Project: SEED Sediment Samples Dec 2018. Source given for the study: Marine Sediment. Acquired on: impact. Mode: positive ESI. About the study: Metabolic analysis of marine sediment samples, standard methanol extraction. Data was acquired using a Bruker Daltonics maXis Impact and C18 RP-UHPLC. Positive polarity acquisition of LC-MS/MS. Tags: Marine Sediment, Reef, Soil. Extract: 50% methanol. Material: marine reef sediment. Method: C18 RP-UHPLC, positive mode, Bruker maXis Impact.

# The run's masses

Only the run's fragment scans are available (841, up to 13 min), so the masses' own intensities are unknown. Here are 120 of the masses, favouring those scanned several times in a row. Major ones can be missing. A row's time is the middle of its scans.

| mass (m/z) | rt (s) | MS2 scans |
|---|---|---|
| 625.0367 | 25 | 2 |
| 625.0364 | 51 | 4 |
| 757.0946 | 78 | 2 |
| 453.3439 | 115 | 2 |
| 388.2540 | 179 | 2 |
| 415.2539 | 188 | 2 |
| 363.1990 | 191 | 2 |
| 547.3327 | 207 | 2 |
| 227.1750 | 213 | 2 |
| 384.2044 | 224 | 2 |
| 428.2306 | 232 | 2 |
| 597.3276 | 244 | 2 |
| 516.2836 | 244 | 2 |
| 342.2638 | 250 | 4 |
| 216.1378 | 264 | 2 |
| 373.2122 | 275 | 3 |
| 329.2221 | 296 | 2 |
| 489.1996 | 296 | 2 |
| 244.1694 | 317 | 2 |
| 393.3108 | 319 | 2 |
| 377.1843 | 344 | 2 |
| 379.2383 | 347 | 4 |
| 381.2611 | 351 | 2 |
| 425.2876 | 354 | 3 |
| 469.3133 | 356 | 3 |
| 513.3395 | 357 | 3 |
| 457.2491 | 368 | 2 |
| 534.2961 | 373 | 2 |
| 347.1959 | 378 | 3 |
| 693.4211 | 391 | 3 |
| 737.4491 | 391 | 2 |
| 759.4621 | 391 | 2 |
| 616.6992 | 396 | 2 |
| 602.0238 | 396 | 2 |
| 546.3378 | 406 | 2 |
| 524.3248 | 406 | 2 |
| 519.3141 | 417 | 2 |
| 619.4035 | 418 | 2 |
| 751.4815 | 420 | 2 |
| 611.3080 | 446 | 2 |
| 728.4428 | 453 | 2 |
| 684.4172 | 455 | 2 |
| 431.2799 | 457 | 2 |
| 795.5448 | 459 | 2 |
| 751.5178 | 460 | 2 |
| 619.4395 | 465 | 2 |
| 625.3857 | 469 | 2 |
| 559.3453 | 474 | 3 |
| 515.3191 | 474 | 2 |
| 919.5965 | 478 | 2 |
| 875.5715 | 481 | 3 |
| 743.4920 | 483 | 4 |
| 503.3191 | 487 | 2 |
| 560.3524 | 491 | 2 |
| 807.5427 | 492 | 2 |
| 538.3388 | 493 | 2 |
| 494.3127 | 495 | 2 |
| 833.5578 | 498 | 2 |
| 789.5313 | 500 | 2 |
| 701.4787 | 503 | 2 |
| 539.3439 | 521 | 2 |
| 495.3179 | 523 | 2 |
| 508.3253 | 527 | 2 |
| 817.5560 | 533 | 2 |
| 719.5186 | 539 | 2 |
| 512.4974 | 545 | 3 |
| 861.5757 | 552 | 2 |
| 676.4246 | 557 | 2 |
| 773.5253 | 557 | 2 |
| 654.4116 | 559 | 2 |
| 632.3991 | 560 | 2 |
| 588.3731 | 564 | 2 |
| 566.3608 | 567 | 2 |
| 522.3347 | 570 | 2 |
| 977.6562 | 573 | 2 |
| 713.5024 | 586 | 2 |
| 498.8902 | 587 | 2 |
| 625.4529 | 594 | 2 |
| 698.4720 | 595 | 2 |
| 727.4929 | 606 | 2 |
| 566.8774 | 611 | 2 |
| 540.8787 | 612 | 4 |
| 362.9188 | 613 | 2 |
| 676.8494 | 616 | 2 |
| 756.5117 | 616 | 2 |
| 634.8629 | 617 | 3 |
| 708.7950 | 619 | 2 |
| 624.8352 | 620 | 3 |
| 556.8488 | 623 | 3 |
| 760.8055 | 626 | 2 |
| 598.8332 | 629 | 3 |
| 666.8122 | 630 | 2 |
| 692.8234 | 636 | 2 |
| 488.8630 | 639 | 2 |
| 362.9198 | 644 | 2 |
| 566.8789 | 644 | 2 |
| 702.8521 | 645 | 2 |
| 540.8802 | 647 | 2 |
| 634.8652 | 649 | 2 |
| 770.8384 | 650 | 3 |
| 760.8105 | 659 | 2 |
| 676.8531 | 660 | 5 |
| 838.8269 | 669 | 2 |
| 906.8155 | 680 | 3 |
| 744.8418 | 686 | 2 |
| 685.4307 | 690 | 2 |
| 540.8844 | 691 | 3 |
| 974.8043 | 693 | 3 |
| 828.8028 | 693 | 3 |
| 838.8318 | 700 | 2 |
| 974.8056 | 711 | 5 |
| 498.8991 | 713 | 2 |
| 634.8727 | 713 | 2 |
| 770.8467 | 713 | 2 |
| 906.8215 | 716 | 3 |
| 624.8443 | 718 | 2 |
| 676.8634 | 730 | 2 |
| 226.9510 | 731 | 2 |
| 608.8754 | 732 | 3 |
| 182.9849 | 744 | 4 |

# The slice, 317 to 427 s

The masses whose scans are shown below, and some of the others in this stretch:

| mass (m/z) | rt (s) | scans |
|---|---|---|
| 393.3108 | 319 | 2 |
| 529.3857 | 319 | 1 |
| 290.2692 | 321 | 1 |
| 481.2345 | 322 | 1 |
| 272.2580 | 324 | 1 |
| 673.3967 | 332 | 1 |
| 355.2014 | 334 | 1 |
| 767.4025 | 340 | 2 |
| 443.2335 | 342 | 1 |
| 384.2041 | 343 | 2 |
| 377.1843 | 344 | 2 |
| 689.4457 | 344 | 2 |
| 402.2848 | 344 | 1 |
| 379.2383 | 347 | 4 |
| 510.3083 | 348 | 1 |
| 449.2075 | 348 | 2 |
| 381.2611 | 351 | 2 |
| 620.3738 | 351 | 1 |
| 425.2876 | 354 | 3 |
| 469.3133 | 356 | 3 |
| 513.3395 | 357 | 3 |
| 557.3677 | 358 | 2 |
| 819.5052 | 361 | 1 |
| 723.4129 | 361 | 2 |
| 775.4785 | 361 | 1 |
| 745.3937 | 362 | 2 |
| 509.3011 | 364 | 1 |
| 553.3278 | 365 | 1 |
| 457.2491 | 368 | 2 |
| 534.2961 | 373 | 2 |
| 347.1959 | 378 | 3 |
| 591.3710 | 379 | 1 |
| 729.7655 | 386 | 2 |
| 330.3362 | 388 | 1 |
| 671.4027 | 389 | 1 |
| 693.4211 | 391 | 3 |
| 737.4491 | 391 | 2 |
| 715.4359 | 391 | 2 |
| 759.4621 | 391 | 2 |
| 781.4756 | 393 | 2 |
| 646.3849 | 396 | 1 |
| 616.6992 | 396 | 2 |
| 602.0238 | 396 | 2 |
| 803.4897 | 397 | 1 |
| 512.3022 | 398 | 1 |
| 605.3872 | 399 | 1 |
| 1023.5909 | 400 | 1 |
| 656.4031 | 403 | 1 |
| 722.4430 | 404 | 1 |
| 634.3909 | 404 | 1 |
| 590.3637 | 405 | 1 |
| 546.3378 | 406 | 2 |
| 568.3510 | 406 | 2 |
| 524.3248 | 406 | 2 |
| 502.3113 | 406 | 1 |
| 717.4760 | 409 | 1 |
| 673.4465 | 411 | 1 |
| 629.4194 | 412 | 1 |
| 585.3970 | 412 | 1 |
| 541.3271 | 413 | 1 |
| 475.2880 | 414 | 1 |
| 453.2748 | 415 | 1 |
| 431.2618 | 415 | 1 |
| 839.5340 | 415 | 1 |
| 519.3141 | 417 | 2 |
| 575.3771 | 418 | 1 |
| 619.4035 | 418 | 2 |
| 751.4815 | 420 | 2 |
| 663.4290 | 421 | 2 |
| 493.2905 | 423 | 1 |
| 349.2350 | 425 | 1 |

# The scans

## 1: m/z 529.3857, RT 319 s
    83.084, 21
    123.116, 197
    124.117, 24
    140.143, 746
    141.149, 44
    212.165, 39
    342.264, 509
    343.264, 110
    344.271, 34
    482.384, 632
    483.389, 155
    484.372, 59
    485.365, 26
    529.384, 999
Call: Best ion formula, uncertain: C28H53N2O7+.
Fragment ions:
- 529.384 C28H53N2O7+ precursor
- 342.264 C19H36NO4+ (loss of C9H17NO3)
- 212.165 C12H22NO2+
- 140.143 C9H18N+
- 123.116 C9H15+

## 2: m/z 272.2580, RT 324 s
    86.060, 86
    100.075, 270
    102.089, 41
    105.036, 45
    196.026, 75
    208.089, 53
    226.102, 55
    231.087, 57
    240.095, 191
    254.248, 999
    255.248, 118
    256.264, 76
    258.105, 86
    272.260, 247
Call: Best ion formula, uncertain: C16H34NO2+. This scan alone may not settle the call.
Fragment ions:
- 272.260 C16H34NO2+ precursor
- 254.248 C16H32NO+ (loss of H2O)
- 100.075 C5H10NO+ (loss of C11H24O)
- 86.060 C4H8NO+ (loss of C12H26O)

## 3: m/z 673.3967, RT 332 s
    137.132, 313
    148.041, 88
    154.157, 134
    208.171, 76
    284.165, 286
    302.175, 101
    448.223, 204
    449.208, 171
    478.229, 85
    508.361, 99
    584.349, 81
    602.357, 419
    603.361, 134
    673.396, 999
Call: Best ion formula, uncertain: C39H53N4O6+.
Fragment ions:
- 673.396 C39H53N4O6+ precursor
- 602.357 C36H48N3O5+ (loss of C3H5NO)
- 584.349 C36H46N3O4+ (loss of C3H7NO2)
- 449.208 C26H29N2O5+
- 448.223 C26H30N3O4+
- 302.175 C18H24NO3+
- 284.165 C18H22NO2+
- 137.132 C10H17+

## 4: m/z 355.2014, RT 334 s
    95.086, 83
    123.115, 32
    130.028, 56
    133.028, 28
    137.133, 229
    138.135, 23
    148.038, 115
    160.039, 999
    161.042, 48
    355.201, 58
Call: Best ion formula, uncertain: C21H27N2O3+. This scan alone may not settle the call.
Fragment ions:
- 355.201 C21H27N2O3+ precursor
- 160.039 C9H6NO2+ (loss of C12H21NO)
- 148.038 C8H6NO2+
- 137.133 C10H17+

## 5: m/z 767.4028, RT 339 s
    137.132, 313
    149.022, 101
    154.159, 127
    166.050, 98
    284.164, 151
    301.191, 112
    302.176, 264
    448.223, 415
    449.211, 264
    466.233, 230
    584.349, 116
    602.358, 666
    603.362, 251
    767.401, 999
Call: Likely formula C44H54N4O8 ([M+H]+, ion C44H55N4O8+).
Fragment ions:
- 767.401 C44H55N4O8+ precursor
- 602.358 C36H48N3O5+ (loss of C8H7NO3)
- 466.233 C26H32N3O5+
- 449.211 C31H29O3+
- 448.223 C26H30N3O4+
- 302.176 C18H24NO3+
- 301.191 C18H25N2O2+
- 284.164 C18H22NO2+
- 166.050 C8H8NO3+
- 154.159 C10H20N+
- 149.022 C8H5O3+
- 137.132 C10H17+

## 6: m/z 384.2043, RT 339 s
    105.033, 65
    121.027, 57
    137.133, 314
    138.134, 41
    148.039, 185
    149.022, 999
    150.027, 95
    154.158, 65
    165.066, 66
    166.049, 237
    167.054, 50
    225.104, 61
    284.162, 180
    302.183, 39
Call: Fragments with one fitting formula: 154.158 C10H20N+, 137.133 C10H17+.

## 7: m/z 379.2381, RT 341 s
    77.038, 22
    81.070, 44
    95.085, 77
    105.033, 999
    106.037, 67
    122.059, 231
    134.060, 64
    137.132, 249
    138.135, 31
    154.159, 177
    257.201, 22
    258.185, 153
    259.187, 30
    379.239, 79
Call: [M+H]+ of C24H30N2O2; best candidate, uncertain: N-[(5-benzamido-1,3,3-trimethylcyclohexyl)methyl]benzamide, CC1(C)CC(NC(=O)c2ccccc2)CC(C)(CNC(=O)c2ccccc2)C1. Class: Benzene and substituted derivatives.
Fragment ions:
- 379.239 C24H31N2O2+ precursor
- 258.185 C17H24NO+ (loss of C7H7NO)
- 154.159 C10H20N+
- 137.132 C10H17+
- 134.060 C8H8NO+
- 122.059 C7H8NO+
- 105.033 C7H5O+
- 95.085 C7H11+
- 81.070 C6H9+
Ranked candidates for C24H30N2O2 [M+H]+:
- N-[(5-benzamido-1,3,3-trimethylcyclohexyl)methyl]benzamide, CC1(C)CC(NC(=O)c2ccccc2)CC(C)(CNC(=O)c2ccccc2)C1 0.65
- N-[4-(2-benzamidopropan-2-yl)-1-methylcyclohexyl]benzamide, CC1(NC(=O)c2ccccc2)CCC(C(C)(C)NC(=O)c2ccccc2)CC1 0.04
- not listed 0.31

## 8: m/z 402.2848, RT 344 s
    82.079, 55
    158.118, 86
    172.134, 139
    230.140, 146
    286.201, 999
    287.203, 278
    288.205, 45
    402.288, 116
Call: [M+H]+ of C21H39NO6; best candidate, uncertain: butyl 3-[bis(3-butoxy-3-oxopropyl)amino]propanoate, CCCCOC(=O)CCN(CCC(=O)OCCCC)CCC(=O)OCCCC.
Fragment ions:
- 402.288 C21H40NO6+ precursor
- 286.201 C15H28NO4+ (loss of C6H12O2)
- 172.134 C9H18NO2+
- 158.118 C8H16NO2+
Ranked candidates for C21H39NO6 [M+H]+:
- butyl 3-[bis(3-butoxy-3-oxopropyl)amino]propanoate, CCCCOC(=O)CCN(CCC(=O)OCCCC)CCC(=O)OCCCC 0.54
- CC(C)COC(=O)CCN(CCC(=O)OCC(C)C)CCC(=O)OCC(C)C 0.09
- not listed 0.37

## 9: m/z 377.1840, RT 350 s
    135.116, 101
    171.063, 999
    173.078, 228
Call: Best ion formula, uncertain: C21H26N2NaO3+. Another ion of the same compound would help confirm this. Much of the strong signal is not assigned to this ion.

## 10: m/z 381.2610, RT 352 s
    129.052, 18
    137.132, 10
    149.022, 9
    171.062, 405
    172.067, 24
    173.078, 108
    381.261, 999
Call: Best ion formula, uncertain: C20H38NaO5+.
Fragment ions:
- 381.261 C20H38NaO5+ precursor
- 173.078 C6H14NaO4+
- 171.062 C6H12NaO4+
- 129.052 C4H10NaO3+

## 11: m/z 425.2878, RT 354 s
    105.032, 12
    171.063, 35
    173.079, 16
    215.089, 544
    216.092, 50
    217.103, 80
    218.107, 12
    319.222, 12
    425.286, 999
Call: Likely formula C22H42O6 ([M+Na]+, ion C22H42NaO6+).
Fragment ions:
- 425.286 C22H42NaO6+ precursor
- 217.103 C8H18NaO5+
- 215.089 C8H16NaO5+
- 171.063 C6H12NaO4+

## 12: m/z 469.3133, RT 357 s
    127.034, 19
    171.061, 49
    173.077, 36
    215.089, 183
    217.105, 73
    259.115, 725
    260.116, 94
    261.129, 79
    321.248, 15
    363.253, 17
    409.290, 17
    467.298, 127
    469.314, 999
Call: Candidate ion formulas, none certain: C30H45O2S+ 0.67. Under C30H45O2S+: fragment formulas: 261.129 C16H21OS+, 259.115 C16H19OS+, 217.105 C14H17S+, 215.089 C14H15S+.

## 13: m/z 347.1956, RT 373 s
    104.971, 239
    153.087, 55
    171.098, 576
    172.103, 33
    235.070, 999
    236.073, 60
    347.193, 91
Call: Best ion formula, uncertain: C15H33NaO5P+.
Fragment ions:
- 347.193 C15H33NaO5P+ precursor
- 235.070 C7H17NaO5P+ (loss of C8H16)
- 104.971 H3NaO3P+

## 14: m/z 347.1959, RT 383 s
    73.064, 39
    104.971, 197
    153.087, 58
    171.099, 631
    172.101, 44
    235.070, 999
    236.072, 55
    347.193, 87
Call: Best ion formula, uncertain: C15H33NaO5P+.
Fragment ions:
- 347.193 C15H33NaO5P+ precursor
- 235.070 C7H17NaO5P+ (loss of C8H16)
- 153.087 C7H14NaO2+ (loss of C8H19O3P)
- 104.971 H3NaO3P+

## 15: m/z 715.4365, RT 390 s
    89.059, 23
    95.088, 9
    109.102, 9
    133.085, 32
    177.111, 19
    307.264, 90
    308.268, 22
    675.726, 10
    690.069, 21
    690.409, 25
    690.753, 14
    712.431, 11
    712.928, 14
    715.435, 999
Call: Fragments with one fitting formula: 109.102 C8H13+, 89.059 C4H9O2+.

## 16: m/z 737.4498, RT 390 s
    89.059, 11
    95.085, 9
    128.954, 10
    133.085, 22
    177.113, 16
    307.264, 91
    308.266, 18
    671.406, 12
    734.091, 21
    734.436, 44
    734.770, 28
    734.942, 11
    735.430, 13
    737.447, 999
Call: Fragments with one fitting formula: 133.085 C6H13O3+, 95.085 C7H11+.

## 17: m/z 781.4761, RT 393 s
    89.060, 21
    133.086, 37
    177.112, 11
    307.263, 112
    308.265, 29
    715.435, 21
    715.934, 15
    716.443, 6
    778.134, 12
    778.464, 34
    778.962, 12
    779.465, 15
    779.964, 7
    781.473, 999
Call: Best ion formula, uncertain: C42H69O13+. This scan alone may not settle the call.
Fragment ions:
- 781.473 C42H69O13+ precursor
- 307.263 C20H35O2+
- 177.112 C8H17O4+
- 133.086 C6H13O3+
- 89.060 C4H9O2+

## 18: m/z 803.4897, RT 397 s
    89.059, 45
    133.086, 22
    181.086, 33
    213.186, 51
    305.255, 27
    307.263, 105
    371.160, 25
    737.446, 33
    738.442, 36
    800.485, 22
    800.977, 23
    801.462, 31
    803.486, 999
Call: Fragments with one fitting formula: 133.086 C6H13O3+, 89.059 C4H9O2+.

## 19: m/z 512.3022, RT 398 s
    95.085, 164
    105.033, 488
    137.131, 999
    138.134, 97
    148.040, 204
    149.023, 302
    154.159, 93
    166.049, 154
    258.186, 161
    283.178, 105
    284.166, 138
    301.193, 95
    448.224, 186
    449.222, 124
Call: Fragments with one fitting formula: 154.159 C10H20N+.

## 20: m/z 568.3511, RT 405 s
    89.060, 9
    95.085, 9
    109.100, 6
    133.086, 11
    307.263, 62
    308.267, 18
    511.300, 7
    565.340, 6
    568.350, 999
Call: Fragments with one fitting formula: 133.086 C6H13O3+, 95.085 C7H11+, 89.060 C4H9O2+.

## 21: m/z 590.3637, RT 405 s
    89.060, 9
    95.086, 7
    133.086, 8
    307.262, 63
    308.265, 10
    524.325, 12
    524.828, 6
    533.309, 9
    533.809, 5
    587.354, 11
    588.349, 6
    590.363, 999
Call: Fragments with one fitting formula: 133.086 C6H13O3+, 95.086 C7H11+, 89.060 C4H9O2+.

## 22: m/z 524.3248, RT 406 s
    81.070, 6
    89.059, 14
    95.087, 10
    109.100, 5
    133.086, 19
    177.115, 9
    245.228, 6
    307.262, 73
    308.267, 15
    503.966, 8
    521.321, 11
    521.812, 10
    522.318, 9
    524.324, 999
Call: Fragments with one fitting formula: 133.086 C6H13O3+, 89.059 C4H9O2+, 81.070 C6H9+.

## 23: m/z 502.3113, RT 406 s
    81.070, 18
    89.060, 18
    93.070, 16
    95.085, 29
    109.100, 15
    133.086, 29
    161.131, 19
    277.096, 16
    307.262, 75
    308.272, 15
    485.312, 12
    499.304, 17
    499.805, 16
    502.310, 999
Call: Fragments with one fitting formula: 133.086 C6H13O3+, 95.085 C7H11+, 93.070 C7H9+, 81.070 C6H9+.

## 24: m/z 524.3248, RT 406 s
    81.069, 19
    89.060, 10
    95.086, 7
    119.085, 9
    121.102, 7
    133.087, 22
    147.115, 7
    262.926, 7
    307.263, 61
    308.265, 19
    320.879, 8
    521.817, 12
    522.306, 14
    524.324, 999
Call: Fragments with one fitting formula: 95.086 C7H11+, 89.060 C4H9O2+.

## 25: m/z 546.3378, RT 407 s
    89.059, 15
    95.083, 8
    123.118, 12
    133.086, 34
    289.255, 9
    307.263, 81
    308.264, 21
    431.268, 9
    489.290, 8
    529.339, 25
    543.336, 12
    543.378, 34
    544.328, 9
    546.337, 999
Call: Fragments with one fitting formula: 133.086 C6H13O3+, 89.059 C4H9O2+.

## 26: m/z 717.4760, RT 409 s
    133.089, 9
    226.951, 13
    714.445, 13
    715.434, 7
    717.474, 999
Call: Best ion formula, uncertain: C44H66N2O4P+. This scan alone may not settle the call.

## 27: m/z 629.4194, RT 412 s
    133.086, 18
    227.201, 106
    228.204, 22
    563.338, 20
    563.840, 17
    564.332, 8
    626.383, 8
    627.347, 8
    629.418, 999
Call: Fragments with one fitting formula: 133.086 C6H13O3+. Candidate ion formulas, none certain: C41H57O5+ 0.15.

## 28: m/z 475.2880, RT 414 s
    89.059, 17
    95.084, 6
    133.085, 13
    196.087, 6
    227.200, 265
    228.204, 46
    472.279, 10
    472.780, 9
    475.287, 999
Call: Fragments with one fitting formula: 133.085 C6H13O3+, 89.059 C4H9O2+. Candidate ion formulas, none certain: C28H43O4S+ 0.15.

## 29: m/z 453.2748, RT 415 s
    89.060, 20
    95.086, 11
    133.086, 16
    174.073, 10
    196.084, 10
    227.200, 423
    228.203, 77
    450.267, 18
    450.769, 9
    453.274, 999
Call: [M+H]+ of C27H36N2O4; best candidate, uncertain: Repaglinide, CCOc1cc(CC(=O)NC(CC(C)C)c2ccccc2N2CCCCC2)ccc1C(=O)O. This scan alone may not settle the call.
Fragment ions:
- 227.200 C14H27O2+
Ranked candidates for C27H36N2O4 [M+H]+:
- Repaglinide, CCOc1cc(CC(=O)NC(CC(C)C)c2ccccc2N2CCCCC2)ccc1C(=O)O 0.56
- not listed 0.44

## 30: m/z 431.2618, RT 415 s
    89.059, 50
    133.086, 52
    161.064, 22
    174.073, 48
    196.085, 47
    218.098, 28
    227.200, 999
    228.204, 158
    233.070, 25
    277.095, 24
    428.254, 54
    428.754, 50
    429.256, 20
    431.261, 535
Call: Fragments with one fitting formula: 133.086 C6H13O3+, 89.059 C4H9O2+.

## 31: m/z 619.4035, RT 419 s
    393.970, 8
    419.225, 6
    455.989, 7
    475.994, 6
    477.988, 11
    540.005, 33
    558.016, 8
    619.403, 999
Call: Best ion formula, uncertain: C30H60NaO11+.

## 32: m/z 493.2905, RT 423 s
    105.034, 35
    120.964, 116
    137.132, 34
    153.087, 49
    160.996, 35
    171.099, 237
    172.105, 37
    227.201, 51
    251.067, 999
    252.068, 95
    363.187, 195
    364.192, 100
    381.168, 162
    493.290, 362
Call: Likely formula C22H47O8P ([M+Na]+, ion C22H47NaO8P+).

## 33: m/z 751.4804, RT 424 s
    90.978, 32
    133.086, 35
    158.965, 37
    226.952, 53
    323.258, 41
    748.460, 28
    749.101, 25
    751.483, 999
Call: Best ion formula, uncertain: C36H72NaO14+. This scan alone may not settle the call.

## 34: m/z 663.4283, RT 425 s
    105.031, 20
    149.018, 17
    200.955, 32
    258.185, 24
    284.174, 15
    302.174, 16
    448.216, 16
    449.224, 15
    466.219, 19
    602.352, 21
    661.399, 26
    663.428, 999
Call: Best ion formula, uncertain: C32H64NaO12+. This scan alone may not settle the call.

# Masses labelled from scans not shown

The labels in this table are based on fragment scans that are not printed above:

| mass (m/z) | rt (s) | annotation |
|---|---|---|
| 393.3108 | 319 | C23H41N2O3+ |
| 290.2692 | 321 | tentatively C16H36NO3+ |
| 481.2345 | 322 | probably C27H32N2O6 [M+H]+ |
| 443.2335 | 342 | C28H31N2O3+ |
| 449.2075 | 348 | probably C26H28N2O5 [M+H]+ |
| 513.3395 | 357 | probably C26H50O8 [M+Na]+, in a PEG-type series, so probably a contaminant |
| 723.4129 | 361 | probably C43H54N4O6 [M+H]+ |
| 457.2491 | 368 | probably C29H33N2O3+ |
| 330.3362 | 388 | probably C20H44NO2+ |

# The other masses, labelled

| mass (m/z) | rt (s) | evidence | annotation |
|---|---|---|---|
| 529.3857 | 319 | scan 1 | tentatively C28H53N2O7+ |
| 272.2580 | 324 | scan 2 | tentatively C16H34NO2+ |
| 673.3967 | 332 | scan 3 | tentatively C39H53N4O6+ |
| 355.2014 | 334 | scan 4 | tentatively C21H27N2O3+ |
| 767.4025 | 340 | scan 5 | probably C44H54N4O8 [M+H]+ |
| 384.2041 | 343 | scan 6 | unknown |
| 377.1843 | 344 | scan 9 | tentatively C21H26N2NaO3+ (the spectrum may be mixed) |
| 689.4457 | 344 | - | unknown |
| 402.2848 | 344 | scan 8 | tentatively butyl 3-[bis(3-butoxy-3-oxopropyl)amino]propanoate, C21H39NO6 [M+H]+, usually a lab contaminant |
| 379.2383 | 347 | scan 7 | tentatively N-[(5-benzamido-1,3,3-trimethylcyclohexyl)methyl]benzamide, C24H30N2O2 [M+H]+, usually a lab contaminant |
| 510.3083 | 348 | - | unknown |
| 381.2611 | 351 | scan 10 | tentatively C20H38NaO5+, in a PEG-type series, so probably a contaminant |
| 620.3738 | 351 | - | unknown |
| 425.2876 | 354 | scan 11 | probably C22H42O6 [M+Na]+, in a PEG-type series, so probably a contaminant |
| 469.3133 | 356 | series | probably a PEG-type polymer or detergent, one of a series 44.026 Da apart in neutral mass |
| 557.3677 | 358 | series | probably a PEG-type polymer or detergent, one of a series 44.026 Da apart in neutral mass |
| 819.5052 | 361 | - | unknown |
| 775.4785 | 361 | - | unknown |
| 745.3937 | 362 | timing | probably [M+Na]+ of the molecule that gives 723.4129 (C43H54N4O6) |
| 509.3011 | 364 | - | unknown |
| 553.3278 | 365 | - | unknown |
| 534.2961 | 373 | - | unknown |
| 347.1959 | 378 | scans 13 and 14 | tentatively C15H33NaO5P+ |
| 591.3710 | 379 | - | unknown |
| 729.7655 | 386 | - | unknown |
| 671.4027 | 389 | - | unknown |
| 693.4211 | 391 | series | probably a PEG-type polymer or detergent, one of a series 44.026 Da apart in neutral mass |
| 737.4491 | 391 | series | probably a PEG-type polymer or detergent, one of a series 44.026 Da apart in neutral mass |
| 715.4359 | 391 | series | probably a PEG-type polymer or detergent, one of a series 44.026 Da apart in neutral mass |
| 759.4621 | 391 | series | probably a PEG-type polymer or detergent, one of a series 44.026 Da apart in neutral mass |
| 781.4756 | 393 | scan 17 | tentatively C42H69O13+, in a PEG-type series, so probably a contaminant |
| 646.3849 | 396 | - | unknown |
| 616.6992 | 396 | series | probably a PEG-type polymer or detergent, one of a series 44.026 Da apart in neutral mass |
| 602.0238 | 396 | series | probably a PEG-type polymer or detergent, one of a series 44.026 Da apart in neutral mass |
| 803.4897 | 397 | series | probably a PEG-type polymer or detergent, one of a series 44.026 Da apart in neutral mass |
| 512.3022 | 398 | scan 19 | unknown |
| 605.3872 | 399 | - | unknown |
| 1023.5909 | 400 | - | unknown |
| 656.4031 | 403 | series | probably a PEG-type polymer or detergent, one of a series 44.026 Da apart in neutral mass |
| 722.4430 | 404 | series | probably a PEG-type polymer or detergent, one of a series 44.026 Da apart in neutral mass |
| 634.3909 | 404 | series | probably a PEG-type polymer or detergent, one of a series 44.026 Da apart in neutral mass |
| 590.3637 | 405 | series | probably a PEG-type polymer or detergent, one of a series 44.026 Da apart in neutral mass |
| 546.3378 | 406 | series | probably a PEG-type polymer or detergent, one of a series 44.026 Da apart in neutral mass |
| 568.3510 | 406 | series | probably a PEG-type polymer or detergent, one of a series 44.026 Da apart in neutral mass |
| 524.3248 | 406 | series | probably a PEG-type polymer or detergent, one of a series 44.026 Da apart in neutral mass |
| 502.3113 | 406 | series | probably a PEG-type polymer or detergent, one of a series 44.026 Da apart in neutral mass |
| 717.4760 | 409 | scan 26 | tentatively C44H66N2O4P+ |
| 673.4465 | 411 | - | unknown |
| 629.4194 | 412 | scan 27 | unknown |
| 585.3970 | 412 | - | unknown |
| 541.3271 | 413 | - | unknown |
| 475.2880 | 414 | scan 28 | unknown |
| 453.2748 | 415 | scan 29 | tentatively Repaglinide, C27H36N2O4 [M+H]+ |
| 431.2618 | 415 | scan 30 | unknown |
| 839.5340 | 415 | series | probably a PEG-type polymer or detergent, one of a series 44.026 Da apart in neutral mass |
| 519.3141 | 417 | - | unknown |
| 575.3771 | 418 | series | probably a PEG-type polymer or detergent, one of a series 44.026 Da apart in neutral mass |
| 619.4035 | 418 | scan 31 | tentatively C30H60NaO11+, in a PEG-type series, so probably a contaminant |
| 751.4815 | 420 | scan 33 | tentatively C36H72NaO14+, in a PEG-type series, so probably a contaminant |
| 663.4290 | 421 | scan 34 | tentatively C32H64NaO12+, in a PEG-type series, so probably a contaminant |
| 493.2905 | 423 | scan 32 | probably C22H47O8P [M+Na]+ |
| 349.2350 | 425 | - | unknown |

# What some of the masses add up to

- At 361 s, 2 masses probably come from one molecule, C43H54N4O6: 723.4129 [M+H]+ and 745.3937 [M+Na]+.